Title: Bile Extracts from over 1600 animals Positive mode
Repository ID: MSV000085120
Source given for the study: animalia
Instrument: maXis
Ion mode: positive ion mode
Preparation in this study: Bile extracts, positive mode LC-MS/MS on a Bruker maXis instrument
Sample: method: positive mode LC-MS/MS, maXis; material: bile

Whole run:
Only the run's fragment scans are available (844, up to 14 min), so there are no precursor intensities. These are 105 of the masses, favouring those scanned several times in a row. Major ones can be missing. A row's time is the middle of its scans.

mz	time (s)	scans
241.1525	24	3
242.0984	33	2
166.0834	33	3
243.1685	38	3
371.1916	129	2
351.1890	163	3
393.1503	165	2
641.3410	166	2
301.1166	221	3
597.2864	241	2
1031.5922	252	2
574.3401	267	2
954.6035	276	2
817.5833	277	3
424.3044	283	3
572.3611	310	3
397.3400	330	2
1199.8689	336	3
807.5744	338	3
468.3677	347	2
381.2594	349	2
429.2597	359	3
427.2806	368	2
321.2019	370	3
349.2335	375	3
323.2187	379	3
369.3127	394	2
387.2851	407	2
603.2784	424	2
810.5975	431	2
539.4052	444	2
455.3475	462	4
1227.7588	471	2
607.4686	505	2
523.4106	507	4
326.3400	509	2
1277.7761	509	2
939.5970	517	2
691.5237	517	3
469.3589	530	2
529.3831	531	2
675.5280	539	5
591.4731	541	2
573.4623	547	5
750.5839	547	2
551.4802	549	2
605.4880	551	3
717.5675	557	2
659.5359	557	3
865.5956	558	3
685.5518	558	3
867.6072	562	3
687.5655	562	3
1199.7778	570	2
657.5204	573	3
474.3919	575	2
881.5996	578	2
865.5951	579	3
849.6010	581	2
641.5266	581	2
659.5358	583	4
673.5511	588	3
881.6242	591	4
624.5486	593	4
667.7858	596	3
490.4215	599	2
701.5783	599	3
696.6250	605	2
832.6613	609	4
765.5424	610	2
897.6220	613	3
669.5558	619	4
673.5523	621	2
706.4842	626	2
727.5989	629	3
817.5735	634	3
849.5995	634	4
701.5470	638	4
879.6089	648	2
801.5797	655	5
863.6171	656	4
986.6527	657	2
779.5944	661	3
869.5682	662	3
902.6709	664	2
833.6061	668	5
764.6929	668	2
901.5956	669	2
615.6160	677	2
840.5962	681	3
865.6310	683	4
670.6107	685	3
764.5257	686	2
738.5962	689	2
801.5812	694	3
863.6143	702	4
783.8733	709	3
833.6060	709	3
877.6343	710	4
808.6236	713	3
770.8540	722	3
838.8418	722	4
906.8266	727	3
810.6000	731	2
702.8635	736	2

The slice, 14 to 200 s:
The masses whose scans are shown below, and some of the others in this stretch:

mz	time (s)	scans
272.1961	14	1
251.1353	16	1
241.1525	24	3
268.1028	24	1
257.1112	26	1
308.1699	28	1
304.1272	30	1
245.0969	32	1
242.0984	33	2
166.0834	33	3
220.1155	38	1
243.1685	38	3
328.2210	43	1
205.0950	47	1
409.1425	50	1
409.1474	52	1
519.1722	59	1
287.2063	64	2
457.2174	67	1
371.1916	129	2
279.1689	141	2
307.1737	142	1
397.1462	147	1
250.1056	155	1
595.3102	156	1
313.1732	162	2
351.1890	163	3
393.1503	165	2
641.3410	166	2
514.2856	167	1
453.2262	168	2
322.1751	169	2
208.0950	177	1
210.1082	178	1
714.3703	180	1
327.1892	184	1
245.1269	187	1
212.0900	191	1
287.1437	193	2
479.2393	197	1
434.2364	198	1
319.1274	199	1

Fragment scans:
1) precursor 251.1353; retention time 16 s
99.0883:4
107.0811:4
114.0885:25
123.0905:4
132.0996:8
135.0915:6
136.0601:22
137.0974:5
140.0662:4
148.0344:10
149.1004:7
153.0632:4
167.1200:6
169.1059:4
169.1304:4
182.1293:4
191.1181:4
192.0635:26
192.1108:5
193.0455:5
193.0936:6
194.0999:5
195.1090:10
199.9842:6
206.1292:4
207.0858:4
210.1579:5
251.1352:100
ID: Ion formula probably C11H20N2NaO3+. Another ion of the same compound would help confirm this.

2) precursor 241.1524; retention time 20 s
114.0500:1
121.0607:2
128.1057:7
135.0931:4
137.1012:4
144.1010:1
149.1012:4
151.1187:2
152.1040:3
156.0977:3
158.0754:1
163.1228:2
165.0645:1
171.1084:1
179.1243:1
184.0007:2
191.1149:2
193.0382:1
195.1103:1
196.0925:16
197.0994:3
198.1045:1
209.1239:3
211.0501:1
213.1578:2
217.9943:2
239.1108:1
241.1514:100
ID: Ion formula probably C12H21N2O3+. A better scan would help confirm this.

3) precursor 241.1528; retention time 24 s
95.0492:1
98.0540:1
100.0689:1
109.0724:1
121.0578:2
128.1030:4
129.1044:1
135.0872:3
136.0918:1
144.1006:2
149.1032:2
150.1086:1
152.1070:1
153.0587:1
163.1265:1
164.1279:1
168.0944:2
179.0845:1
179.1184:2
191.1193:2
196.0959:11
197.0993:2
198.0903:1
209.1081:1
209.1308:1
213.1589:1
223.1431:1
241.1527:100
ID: Ion formula C12H21N2O3+; adduct and structure open. A better scan would help confirm this. Estimated probability 0.93.
Assigned peaks: 95.0492 = C6H7O+ | 144.1006 = C7H14NO2+ loss of C5H7NO | 152.1070 = C9H14NO+ loss of C3H7NO2 | 164.1279 = C7H18NO3+ loss of C5H3N | 196.0959 = C10H14NO3+ loss of C2H7N | 213.1589 = C11H21N2O2+ loss of CO | 223.1431 = C12H19N2O2+ loss of H2O | 241.1527 = precursor

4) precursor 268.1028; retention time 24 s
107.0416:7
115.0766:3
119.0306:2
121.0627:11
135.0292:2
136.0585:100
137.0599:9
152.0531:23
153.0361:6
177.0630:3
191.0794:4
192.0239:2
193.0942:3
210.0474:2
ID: [M+H]+ of C10H13N5O4; probably Adenosine, Nc1ncnc2c1ncn2C1OC(CO)C(O)C1O or a near isomer. Estimated probability 0.76.
Assigned peaks: 136.0585 = C4H10NO4+
Chance of each structure for C10H13N5O4 [M+H]+: Adenosine, Nc1ncnc2c1ncn2C1OC(CO)C(O)C1O: 0.38 | something else: 0.62

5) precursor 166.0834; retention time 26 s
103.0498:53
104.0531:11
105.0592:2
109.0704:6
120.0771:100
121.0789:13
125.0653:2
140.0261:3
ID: Likely formula C7H13NO2 ([M+Na]+, ion C7H13NNaO2+). Another ion of the same compound would help confirm this. Estimated probability 0.76.
Assigned peaks: 120.0771 = C6H11NNa+ loss of CH2O2

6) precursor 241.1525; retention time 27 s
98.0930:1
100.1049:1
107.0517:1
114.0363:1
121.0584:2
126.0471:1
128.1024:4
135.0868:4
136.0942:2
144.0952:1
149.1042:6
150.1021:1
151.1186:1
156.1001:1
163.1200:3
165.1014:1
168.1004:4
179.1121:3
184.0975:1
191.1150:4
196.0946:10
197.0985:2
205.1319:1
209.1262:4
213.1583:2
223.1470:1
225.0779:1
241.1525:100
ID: Ion formula probably C12H21N2O3+. A better scan would help confirm this. Estimated probability 0.84.
Assigned peaks: 121.0584 = C3H9N2O3+ | 156.1001 = C8H14NO2+ loss of C4H7NO | 165.1014 = C9H13N2O+ loss of C3H8O2 | 168.1004 = C9H14NO2+ loss of C3H7NO | 191.1150 = C11H15N2O+ | 196.0946 = C10H14NO3+ loss of C2H7N | 205.1319 = C12H17N2O+ loss of 2 H2O | 209.1262 = C11H17N2O2+ loss of CH4O | 213.1583 = C11H21N2O2+ loss of CO | 241.1525 = precursor

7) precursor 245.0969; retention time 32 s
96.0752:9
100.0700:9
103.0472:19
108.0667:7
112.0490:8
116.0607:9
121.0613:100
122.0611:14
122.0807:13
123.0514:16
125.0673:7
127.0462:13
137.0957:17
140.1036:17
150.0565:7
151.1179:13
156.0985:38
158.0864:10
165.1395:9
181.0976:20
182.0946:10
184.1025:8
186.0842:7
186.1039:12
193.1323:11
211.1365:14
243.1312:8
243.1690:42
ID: Low-mass fragments fit 137.0957 C9H13O+. Formula: undetermined. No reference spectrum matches.

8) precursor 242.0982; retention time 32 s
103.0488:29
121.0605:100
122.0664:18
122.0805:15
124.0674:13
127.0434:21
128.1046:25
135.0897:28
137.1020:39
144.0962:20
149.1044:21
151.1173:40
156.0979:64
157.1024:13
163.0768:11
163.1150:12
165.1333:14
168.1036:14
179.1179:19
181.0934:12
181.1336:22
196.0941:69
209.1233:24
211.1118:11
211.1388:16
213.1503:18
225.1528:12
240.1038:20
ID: Ion formula probably C9H17NNaO5+. Another ion of the same compound would help confirm this.

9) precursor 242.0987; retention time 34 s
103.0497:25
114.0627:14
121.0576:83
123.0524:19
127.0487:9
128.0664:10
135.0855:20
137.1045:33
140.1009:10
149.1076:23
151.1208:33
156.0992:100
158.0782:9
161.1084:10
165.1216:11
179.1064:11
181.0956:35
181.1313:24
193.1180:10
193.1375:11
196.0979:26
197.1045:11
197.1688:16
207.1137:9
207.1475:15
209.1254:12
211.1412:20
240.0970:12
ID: Ion formula probably C9H17NNaO5+. Another ion of the same compound would help confirm this.

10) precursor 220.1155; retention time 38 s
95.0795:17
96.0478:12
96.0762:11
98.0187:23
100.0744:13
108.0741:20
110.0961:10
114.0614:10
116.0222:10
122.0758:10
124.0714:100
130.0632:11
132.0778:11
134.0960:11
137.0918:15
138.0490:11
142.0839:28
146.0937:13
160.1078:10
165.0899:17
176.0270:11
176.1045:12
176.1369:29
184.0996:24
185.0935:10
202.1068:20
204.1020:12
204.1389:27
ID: Ion formula probably C9H18NO5+. A better scan would help confirm this. Some main peaks are unassigned, so the spectrum may be mixed.

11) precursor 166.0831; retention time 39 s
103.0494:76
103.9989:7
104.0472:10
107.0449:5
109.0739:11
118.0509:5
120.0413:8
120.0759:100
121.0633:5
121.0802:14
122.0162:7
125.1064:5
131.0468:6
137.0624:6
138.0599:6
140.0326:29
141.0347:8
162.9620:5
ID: Neutral losses: CH2O2 to 120.0759. Candidate ion formulas, none certain: C4H12N3O4+ 0.11. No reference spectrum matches.

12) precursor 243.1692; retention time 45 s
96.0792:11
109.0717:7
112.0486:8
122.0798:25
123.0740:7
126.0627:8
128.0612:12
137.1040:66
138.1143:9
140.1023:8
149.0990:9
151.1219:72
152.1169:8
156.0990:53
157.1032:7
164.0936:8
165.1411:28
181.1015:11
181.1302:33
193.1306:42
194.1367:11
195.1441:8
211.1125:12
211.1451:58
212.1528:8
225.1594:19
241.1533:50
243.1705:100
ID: Low-mass fragments fit 151.1219 C9H15N2+, 122.0798 C4H12NO3+. Formula: undetermined. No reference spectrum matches.

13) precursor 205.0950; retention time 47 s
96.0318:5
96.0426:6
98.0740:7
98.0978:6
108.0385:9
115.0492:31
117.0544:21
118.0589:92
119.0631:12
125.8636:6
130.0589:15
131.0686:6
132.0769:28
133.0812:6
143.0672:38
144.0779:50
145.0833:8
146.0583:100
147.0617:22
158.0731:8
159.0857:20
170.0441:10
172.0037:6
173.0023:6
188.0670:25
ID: Ion formula probably C11H13N2O2+. A better scan would help confirm this. Some main peaks are unassigned, so the spectrum may be mixed.

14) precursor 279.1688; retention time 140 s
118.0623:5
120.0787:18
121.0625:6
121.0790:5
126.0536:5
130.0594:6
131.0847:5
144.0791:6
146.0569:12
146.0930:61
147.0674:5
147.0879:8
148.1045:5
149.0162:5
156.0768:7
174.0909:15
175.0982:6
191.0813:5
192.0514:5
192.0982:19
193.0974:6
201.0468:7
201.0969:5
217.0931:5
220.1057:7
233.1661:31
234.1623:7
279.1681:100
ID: Likely formula C15H22N2O3 ([M+H]+, ion C15H23N2O3+). A better scan would help confirm this. Estimated probability 0.79.
Assigned peaks: 120.0787 = C8H10N+ | 121.0625 = C8H9O+ | 126.0536 = C6H8NO2+ | 131.0847 = C10H11+ | 144.0791 = C10H10N+ | 174.0909 = C11H12NO+ | 191.0813 = C10H11N2O2+ loss of C5H12O | 279.1681 = precursor

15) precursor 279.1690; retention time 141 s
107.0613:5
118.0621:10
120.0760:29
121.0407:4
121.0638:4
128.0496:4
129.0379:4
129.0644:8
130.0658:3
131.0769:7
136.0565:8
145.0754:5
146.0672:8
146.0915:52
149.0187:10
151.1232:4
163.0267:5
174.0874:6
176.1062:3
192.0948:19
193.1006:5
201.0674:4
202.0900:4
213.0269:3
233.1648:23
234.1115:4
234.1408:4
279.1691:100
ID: Likely formula C15H22N2O3 ([M+H]+, ion C15H23N2O3+). Estimated probability 0.85.
Assigned peaks: 121.0638 = C8H9O+ | 128.0496 = C9H6N+ | 129.0644 = C5H9N2O2+ | 145.0754 = C9H9N2+ | 176.1062 = C11H14NO+ | 234.1115 = C13H16NO3+ loss of C2H7N | 279.1691 = precursor

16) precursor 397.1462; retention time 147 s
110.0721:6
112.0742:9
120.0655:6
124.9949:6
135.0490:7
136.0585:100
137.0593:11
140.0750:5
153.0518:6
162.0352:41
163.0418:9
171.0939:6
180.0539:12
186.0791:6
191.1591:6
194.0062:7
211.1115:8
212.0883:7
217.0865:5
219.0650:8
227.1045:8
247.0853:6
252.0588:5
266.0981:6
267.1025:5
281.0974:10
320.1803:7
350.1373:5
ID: Likely formula C15H20N6O7 ([M+H]+, ion C15H21N6O7+). Estimated probability 0.78.
Assigned peaks: 112.0742 = C6H10NO+ | 120.0655 = C4H10NO3+ | 136.0585 = C4H10NO4+ | 180.0539 = C11H6N3+ | 252.0588 = C10H10N3O5+ | 267.1025 = C6H15N6O6+
Chance of each structure for C15H20N6O7 [M+H]+: CC(O)C(NC(=O)Nc1ncnc2c1ncn2C1OC(CO)CC1O)C(=O)O (in silico): 0.09 | CC(O)C(NC(=O)Nc1ncnc2c1ncn2C1CC(O)C(CO)O1)C(=O)O (in silico): 0.07 | CC(O)C(C=O)NC(=O)Nc1ncnc2c1ncn2C1OC(CO)C(O)C1O: 0.05 | CC(O)C(N)C(=O)C(=O)Nc1ncnc2c1ncn2C1OC(CO)C(O)C1O: 0.04 | something else: 0.75

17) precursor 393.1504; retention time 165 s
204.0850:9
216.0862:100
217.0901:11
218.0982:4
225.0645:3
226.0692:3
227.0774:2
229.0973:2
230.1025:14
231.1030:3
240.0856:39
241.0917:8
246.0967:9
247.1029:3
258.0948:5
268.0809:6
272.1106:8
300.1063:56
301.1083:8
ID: [M+H]+ of C16H20N6O6; best candidate, uncertain: COC(=O)NC(C(=O)OC)C(O)Cc1c(C)nc2n(C)c3nc[nH]c3c(=O)n12. Estimated probability 0.65.
Assigned peaks: 230.1025 = C11H12N5O+ | 300.1063 = C14H14N5O3+ loss of C2H7NO3
Chance of each structure for C16H20N6O6 [M+H]+: COC(=O)NC(C(=O)OC)C(O)Cc1c(C)nc2n(C)c3nc[nH]c3c(=O)n12: 0.65 | COC(=O)NC(CC(O)c1c(C)nc2n(C)c3nc[nH]c3c(=O)n12)C(=O)OC (in silico): 0.03 | something else: 0.32

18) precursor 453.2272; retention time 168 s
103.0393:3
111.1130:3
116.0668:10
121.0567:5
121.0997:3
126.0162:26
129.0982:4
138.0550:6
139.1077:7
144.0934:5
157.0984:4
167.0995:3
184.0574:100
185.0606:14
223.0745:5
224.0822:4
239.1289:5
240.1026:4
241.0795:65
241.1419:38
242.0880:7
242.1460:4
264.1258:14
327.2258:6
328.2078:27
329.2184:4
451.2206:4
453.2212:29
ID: Ion formula probably C19H37N2O8S+. A better scan would help confirm this. Estimated probability 0.69.
Assigned peaks: 126.0162 = C5H4NO3+ | 138.0550 = C7H8NO2+ | 184.0574 = C8H10NO4+ | 239.1289 = C10H23O4S+ | 240.1026 = C12H18NO2S+ | 241.0795 = C10H13N2O5+ | 241.1419 = C13H21O4+ | 264.1258 = C11H22NO4S+ | 327.2258 = C17H31N2O4+ | 328.2078 = C17H30NO5+ | 453.2212 = precursor
Chance of each structure for C19H36N2O8S [M+H]+: C[N+](C)(C)CC(CC(=O)[O-])OC(=O)CCCCCCCCC(=O)NCCS(=O)(=O)O (in silico): 0.13 | something else: 0.87

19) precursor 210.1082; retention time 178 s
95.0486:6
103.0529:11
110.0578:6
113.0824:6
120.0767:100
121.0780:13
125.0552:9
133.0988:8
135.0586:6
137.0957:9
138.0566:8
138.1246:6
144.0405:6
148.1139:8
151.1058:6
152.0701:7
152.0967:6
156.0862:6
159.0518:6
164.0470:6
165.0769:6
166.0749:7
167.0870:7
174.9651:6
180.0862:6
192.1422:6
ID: Low-mass fragments fit 151.1058 C5H15N2O3+, 137.0957 C9H13O+. Formula: undetermined. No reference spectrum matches.

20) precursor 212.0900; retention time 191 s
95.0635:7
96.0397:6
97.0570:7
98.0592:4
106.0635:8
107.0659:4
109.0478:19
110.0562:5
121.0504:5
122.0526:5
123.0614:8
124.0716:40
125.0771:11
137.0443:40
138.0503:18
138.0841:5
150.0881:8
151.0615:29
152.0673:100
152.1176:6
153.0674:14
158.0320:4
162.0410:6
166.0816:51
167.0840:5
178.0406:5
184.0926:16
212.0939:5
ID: Ion formula probably C10H14NO4+. A better scan would help confirm this. Some main peaks are unassigned, so the spectrum may be mixed.

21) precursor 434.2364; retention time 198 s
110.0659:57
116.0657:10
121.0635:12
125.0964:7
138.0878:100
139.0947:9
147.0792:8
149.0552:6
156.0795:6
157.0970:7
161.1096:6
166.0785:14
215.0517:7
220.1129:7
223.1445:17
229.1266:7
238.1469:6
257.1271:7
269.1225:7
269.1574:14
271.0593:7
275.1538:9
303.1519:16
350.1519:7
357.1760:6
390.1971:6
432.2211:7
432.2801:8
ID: Low-mass fragments fit 156.0795 C11H10N+, 125.0964 C8H13O+. Formula: undetermined. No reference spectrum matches.

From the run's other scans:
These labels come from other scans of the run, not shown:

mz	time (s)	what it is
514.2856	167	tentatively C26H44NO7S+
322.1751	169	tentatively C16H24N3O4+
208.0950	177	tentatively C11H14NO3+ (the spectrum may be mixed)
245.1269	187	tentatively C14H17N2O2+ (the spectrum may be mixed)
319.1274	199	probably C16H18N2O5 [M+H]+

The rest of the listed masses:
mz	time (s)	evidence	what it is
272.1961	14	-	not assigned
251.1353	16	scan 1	tentatively C11H20N2NaO3+
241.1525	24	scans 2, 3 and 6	tentatively C12H21N2O3+
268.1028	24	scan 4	likely Adenosine or an isomer, C10H13N5O4 [M+H]+
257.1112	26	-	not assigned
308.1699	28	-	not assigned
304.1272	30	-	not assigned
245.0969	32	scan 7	not assigned
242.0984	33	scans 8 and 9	tentatively C9H17NNaO5+
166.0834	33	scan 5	probably C7H13NO2 [M+Na]+
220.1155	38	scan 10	tentatively C9H18NO5+ (the spectrum may be mixed)
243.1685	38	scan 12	not assigned
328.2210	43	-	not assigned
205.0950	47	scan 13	tentatively C11H13N2O2+ (the spectrum may be mixed)
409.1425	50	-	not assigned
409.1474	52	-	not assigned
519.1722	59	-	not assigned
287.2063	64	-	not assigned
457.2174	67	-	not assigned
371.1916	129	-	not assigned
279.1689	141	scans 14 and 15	probably C15H22N2O3 [M+H]+
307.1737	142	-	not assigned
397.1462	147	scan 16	probably C15H20N6O7 [M+H]+
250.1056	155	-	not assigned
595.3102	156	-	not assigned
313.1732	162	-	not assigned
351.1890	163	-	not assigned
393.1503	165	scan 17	tentatively COC(=O)NC(C(=O)OC)C(O)Cc1c(C)nc2n(C)c3nc[nH]c3c(=O)n12, C16H20N6O6 [M+H]+
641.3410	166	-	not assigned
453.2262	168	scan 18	tentatively C19H37N2O8S+
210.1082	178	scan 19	not assigned
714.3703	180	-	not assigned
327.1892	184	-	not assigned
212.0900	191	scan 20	tentatively C10H14NO4+ (the spectrum may be mixed)
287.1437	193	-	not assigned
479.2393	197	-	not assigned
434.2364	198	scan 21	not assigned